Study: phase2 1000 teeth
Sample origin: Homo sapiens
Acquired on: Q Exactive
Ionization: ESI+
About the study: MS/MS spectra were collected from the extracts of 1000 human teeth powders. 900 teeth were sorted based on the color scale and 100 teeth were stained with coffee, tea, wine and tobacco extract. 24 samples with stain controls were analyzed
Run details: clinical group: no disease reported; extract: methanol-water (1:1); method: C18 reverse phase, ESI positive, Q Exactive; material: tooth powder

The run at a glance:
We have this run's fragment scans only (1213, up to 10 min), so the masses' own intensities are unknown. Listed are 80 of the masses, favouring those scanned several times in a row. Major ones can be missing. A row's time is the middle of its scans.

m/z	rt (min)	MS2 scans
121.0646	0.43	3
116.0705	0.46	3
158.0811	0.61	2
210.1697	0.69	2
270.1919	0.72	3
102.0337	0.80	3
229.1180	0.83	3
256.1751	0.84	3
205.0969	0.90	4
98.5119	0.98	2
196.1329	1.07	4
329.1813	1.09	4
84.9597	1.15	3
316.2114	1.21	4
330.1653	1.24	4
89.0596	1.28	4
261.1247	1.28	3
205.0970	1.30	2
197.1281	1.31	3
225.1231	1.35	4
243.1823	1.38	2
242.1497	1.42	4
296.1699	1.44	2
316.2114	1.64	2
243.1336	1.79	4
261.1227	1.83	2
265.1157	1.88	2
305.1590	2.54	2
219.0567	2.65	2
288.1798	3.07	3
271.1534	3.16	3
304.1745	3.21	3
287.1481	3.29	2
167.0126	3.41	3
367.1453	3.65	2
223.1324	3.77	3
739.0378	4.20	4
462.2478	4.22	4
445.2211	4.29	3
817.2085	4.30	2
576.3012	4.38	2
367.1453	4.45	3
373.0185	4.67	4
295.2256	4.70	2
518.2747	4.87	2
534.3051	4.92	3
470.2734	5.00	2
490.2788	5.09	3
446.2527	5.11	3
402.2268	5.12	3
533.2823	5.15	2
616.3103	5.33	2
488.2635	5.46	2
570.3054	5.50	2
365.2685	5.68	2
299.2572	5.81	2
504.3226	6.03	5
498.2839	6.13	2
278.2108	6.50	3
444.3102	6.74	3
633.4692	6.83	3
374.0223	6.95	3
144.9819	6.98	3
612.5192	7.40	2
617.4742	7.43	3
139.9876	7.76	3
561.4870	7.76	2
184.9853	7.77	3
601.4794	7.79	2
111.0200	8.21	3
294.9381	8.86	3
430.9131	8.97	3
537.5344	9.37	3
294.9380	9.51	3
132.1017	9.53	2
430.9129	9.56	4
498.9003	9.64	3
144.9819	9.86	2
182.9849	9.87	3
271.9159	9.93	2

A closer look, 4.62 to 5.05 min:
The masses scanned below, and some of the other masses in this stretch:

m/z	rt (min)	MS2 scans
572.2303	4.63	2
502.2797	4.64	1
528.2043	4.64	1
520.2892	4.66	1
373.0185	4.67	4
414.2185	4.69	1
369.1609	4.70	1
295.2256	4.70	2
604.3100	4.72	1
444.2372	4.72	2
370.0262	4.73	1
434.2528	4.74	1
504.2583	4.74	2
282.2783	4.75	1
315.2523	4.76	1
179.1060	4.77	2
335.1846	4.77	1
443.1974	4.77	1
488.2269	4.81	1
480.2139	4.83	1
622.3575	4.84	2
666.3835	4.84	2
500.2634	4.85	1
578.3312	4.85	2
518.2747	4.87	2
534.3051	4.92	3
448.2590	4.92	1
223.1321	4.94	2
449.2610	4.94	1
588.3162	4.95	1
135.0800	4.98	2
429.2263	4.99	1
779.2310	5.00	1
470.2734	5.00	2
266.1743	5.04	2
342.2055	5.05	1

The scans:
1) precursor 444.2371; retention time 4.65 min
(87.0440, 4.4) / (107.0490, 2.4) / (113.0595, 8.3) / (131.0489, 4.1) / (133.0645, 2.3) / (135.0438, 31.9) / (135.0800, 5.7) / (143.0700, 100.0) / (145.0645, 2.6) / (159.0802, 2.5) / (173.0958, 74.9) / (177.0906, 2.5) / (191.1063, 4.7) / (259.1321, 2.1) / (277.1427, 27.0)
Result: Likely formula C25H30O6 ([M+NH4]+, ion C25H34NO6+). Class: Benzene and substituted derivatives.
Peak assignments:
  87.0440: C4H7O2+
  113.0595: C6H9O2+
  131.0489: C9H7O+
  135.0438: C8H7O2+
  135.0800: C9H11O+
  143.0700: C7H11O3+
  173.0958: C12H13O+
  191.1063: C12H15O2+
  277.1427: C16H21O4+
Candidates for C25H30O6 [M+NH4]+, with the chance of each:
  C=C(C)C(=O)OCC(O)COc1ccc(C(C)(C)c2ccc(OCC3CO3)cc2)cc1 49%
  not listed 51%

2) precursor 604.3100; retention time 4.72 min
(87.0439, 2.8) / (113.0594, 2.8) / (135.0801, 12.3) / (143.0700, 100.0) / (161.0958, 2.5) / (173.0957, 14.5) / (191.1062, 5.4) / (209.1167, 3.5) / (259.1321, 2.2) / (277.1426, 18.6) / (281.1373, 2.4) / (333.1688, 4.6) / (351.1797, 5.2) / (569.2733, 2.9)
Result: Likely formula C32H42O10 ([M+NH4]+, ion C32H46NO10+).
Peak assignments:
  135.0801: C9H11O+
  143.0700: C7H11O3+
  173.0957: C12H13O+
  191.1062: C12H15O2+
  277.1426: C16H21O4+
  333.1688: C19H25O5+
  351.1797: C19H27O6+
Candidates for C32H42O10 [M+NH4]+, with the chance of each:
  C=C(C)C(=O)OCC(O)COCC(O)COc1ccc(C(C)(C)c2ccc(OCC(O)COC(=O)C(=C)C)cc2)cc1 (in silico) 16%
  not listed 84%

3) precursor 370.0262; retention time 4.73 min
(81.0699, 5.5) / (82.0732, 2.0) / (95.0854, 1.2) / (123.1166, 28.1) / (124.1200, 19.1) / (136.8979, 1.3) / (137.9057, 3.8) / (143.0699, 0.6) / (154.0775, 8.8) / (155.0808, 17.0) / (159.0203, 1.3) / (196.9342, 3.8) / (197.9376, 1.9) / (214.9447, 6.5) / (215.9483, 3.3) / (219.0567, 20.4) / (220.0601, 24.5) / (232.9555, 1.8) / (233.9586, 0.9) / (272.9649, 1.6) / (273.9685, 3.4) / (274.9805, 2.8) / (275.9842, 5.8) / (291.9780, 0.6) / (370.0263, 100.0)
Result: Likely inorganic or metal-containing ion. This scan alone may not settle the call.

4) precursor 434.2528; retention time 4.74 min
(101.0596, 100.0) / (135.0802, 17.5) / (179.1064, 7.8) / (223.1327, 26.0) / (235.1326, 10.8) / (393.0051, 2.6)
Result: Likely formula C24H32O6 ([M+NH4]+, ion C24H36NO6+). Class: Benzene and substituted derivatives.
Peak assignments:
  101.0596: C5H9O2+
  135.0802: C9H11O+
  179.1064: C11H15O2+
  223.1327: C13H19O3+
  235.1326: C14H19O3+

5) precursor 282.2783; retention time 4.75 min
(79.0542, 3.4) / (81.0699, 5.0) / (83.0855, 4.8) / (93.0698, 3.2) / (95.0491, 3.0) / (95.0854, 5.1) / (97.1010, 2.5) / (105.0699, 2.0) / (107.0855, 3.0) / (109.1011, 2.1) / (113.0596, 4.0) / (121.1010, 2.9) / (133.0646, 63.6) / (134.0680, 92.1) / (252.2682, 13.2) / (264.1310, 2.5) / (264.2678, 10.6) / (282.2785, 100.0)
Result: Best ion formula, uncertain: C18H36NO+.

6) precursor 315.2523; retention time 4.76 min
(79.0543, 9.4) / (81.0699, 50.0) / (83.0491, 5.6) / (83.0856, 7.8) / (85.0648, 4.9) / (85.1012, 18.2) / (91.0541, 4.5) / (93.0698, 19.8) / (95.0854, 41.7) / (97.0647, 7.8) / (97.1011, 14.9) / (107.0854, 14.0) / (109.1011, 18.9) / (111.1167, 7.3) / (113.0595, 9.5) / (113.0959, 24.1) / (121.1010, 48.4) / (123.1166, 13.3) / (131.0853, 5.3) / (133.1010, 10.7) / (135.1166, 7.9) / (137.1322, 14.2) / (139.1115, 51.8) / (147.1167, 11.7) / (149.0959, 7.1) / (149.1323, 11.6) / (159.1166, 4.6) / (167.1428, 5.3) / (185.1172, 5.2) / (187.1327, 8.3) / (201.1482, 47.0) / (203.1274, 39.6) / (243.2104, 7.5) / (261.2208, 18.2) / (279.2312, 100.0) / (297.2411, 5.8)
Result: Tentatively the lipid FA 18:1;O2 (C18H34O4, [M+H]+).
Peak assignments:
  79.0543: C6H7+
  81.0699: C6H9+
  83.0491: C5H7O+
  83.0856: C6H11+
  85.0648: C5H9O+
  85.1012: C6H13+
  91.0541: C7H7+
  93.0698: C7H9+
  95.0854: C7H11+
  97.0647: C6H9O+
  97.1011: C7H13+
  107.0854: C8H11+
  109.1011: C8H13+
  111.1167: C8H15+
  113.0595: C6H9O2+
  113.0959: C7H13O+
  121.1010: C9H13+
  123.1166: C9H15+
  131.0853: C10H11+
  133.1010: C10H13+
  135.1166: C10H15+
  137.1322: C10H17+
  139.1115: C9H15O+
  147.1167: C11H15+
  149.0959: C10H13O+
  149.1323: C11H17+
  159.1166: C12H15+
  167.1428: C11H19O+
  185.1172: C10H17O3+
  187.1327: C10H19O3+
  201.1482: C11H21O3+
  203.1274: C10H19O4+
  243.2104: C18H27+
  261.2208: C18H29O+
  279.2312: C18H31O2+
  297.2411: C18H33O3+

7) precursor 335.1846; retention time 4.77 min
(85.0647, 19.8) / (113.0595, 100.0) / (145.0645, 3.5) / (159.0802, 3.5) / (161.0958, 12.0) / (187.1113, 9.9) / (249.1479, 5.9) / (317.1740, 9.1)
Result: The ion is C19H27O5+.
Peak assignments:
  85.0647: C5H9O+
  113.0595: C6H9O2+
  161.0958: C11H13O+
  187.1113: C13H15O+
  249.1479: C15H21O3+
  317.1740: C19H25O4+

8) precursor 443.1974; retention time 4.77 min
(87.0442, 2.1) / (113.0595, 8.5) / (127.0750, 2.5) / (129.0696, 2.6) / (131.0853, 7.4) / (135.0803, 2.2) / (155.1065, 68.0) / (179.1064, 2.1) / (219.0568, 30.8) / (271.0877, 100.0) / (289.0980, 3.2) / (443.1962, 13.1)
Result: Formula candidates: C25H32O5P+, score 0.19. By mass alone: 155.1065 C9H15O2+, 131.0853 C10H11+, 113.0595 C6H9O2+.

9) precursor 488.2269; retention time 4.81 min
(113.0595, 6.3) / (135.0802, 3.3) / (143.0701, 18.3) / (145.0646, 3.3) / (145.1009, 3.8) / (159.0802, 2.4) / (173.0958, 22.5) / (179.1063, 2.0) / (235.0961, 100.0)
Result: Likely formula C26H30O8 ([M+NH4]+, ion C26H34NO8+). Class: Benzene and substituted derivatives.
Peak assignments:
  113.0595: C6H9O2+
  143.0701: C7H11O3+
  173.0958: C12H13O+
  235.0961: C13H15O4+
Candidates for C26H30O8 [M+NH4]+, with the chance of each:
  C=C(C)C(=O)OCC(O)COc1ccc(C(C)(C)c2ccc(OCC3COC(=O)O3)cc2)cc1 (in silico) 22%
  not listed 78%

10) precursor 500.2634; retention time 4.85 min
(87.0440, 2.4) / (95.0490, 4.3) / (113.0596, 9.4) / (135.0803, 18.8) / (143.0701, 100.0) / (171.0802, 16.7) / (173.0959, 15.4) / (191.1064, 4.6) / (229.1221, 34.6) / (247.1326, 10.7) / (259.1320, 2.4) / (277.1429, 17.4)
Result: Likely formula C28H34O7 ([M+NH4]+, ion C28H38NO7+). Class: Benzene and substituted derivatives.
Peak assignments:
  95.0490: C6H7O+
  113.0596: C6H9O2+
  135.0803: C9H11O+
  143.0701: C7H11O3+
  171.0802: C12H11O+
  173.0959: C12H13O+
  191.1064: C12H15O2+
  229.1221: C15H17O2+
  247.1326: C15H19O3+
  277.1429: C16H21O4+

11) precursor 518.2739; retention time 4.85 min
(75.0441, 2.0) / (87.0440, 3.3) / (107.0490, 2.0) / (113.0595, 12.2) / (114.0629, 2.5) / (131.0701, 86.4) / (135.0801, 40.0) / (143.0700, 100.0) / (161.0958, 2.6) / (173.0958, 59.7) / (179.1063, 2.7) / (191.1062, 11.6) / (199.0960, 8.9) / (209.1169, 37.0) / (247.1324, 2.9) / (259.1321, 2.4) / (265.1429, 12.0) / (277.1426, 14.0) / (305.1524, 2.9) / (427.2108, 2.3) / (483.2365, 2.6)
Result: Likely formula C28H36O8 ([M+NH4]+, ion C28H40NO8+). Class: Benzene and substituted derivatives.
Peak assignments:
  113.0595: C6H9O2+
  131.0701: C6H11O3+
  135.0801: C9H11O+
  143.0700: C7H11O3+
  173.0958: C12H13O+
  191.1062: C12H15O2+
  199.0960: C10H15O4+
  209.1169: C12H17O3+
  265.1429: C15H21O4+
  277.1426: C16H21O4+
Candidates for C28H36O8 [M+NH4]+, with the chance of each:
  C=C(C)C(=O)OCC(O)COc1ccc(C(C)(C)c2ccc(OCC(O)COC(=O)CC)cc2)cc1 (in silico) 19%
  C=CC(O)OCC(O)COc1ccc(C(C)(C)c2ccc(OCC(O)COC3OC3C=C)cc2)cc1 4%
  not listed 77%

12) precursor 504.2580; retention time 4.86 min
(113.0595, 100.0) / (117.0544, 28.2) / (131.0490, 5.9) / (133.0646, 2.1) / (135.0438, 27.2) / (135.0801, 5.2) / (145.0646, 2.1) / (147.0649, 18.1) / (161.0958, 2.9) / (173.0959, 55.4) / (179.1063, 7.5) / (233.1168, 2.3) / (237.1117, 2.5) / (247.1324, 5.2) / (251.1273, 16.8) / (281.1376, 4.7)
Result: Best ion formula, uncertain: C27H38NO8+. This scan alone may not settle the call.
Peak assignments:
  113.0595: C6H9O2+
  117.0544: C5H9O3+
  131.0490: C9H7O+
  135.0438: C8H7O2+
  135.0801: C9H11O+
  147.0649: C6H11O4+
  173.0959: C12H13O+
  179.1063: C11H15O2+
  247.1324: C15H19O3+
  251.1273: C14H19O4+
  281.1376: C15H21O5+

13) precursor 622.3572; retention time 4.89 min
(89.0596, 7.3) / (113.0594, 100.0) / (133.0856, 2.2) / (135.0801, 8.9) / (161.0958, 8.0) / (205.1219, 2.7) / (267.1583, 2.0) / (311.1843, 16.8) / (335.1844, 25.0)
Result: Best ion formula, uncertain: C33H52NO10+.
Peak assignments:
  89.0596: C4H9O2+
  113.0594: C6H9O2+
  135.0801: C9H11O+
  161.0958: C11H13O+
  311.1843: C17H27O5+
  335.1844: C19H27O5+
Candidates for C33H48O10 [M+NH4]+, with the chance of each:
  C=C(C)C(=O)OCCOCCOCCOc1ccc(C(C)(C)c2ccc(OCCOCCOCCOCCO)cc2)cc1 (in silico) 15%
  not listed 85%

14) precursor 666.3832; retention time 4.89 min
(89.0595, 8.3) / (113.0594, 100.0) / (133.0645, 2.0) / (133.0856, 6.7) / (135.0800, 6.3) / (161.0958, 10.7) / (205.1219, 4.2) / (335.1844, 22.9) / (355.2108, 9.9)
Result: Likely formula C35H52O11 ([M+NH4]+, ion C35H56NO11+). Class: Benzene and substituted derivatives.
Peak assignments:
  89.0595: C4H9O2+
  113.0594: C6H9O2+
  133.0856: C6H13O3+
  135.0800: C9H11O+
  161.0958: C11H13O+
  205.1219: C13H17O2+
  335.1844: C19H27O5+
  355.2108: C19H31O6+
Candidates for C35H52O11 [M+NH4]+, with the chance of each:
  C=C(C)C(=O)OCCOCCOCCOc1ccc(C(C)(C)c2ccc(OCCOCCOCCOCCOCCO)cc2)cc1 (in silico) 8%
  C=C(C)C(=O)OCCOCCOCCOCCOCCOCCOc1ccc(C(C)(C)c2ccc(OCCOCCO)cc2)cc1 (in silico) 5%
  not listed 87%

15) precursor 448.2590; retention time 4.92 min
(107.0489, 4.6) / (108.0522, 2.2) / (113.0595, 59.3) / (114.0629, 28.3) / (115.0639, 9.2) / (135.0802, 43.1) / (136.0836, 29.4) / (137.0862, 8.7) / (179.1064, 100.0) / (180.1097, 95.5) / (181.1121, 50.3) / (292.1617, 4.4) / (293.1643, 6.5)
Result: The ion is C25H36NO6+. What was isolated is the M+2 isotope of that ion.

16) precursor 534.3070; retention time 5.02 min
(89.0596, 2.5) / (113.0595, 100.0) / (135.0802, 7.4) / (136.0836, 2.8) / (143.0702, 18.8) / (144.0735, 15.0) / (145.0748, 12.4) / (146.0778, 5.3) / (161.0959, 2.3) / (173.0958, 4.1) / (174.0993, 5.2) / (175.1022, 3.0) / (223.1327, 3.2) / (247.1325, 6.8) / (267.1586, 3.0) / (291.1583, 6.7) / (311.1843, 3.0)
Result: Best ion formula, uncertain: C29H44NO8+.
Peak assignments:
  113.0595: C6H9O2+
  135.0802: C9H11O+
  143.0702: C7H11O3+
  173.0958: C12H13O+
  247.1325: C15H19O3+
  291.1583: C17H23O4+

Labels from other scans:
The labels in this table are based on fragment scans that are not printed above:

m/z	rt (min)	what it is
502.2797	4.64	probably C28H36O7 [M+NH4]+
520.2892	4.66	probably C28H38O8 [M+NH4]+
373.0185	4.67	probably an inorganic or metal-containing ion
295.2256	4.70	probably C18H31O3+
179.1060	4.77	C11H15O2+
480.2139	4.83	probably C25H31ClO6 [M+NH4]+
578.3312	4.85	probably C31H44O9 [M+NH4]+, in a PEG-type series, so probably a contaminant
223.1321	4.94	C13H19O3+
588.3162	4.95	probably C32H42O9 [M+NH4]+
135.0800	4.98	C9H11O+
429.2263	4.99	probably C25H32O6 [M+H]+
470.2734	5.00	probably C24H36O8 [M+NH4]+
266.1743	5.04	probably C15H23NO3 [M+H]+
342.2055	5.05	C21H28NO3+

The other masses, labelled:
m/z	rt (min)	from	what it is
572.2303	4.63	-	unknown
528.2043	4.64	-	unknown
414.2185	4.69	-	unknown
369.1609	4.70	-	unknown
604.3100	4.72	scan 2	probably C32H42O10 [M+NH4]+
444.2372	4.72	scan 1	probably C25H30O6 [M+NH4]+
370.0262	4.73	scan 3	probably an inorganic or metal-containing ion
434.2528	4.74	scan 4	probably C24H32O6 [M+NH4]+
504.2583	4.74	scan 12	tentatively C27H38NO8+
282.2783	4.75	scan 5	tentatively C18H36NO+
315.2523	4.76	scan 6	tentatively FA 18:1;O2, C18H34O4 [M+H]+
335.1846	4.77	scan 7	C19H27O5+
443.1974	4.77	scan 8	unknown
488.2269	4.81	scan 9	probably C26H30O8 [M+NH4]+
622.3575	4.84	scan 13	tentatively C33H52NO10+, in a PEG-type series, so probably a contaminant
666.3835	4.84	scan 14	probably C35H52O11 [M+NH4]+, in a PEG-type series, so probably a contaminant
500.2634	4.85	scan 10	probably C28H34O7 [M+NH4]+
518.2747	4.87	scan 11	probably C28H36O8 [M+NH4]+
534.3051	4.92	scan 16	tentatively C29H44NO8+, in a PEG-type series, so probably a contaminant
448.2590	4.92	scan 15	perhaps an isotope peak of C25H36NO6+
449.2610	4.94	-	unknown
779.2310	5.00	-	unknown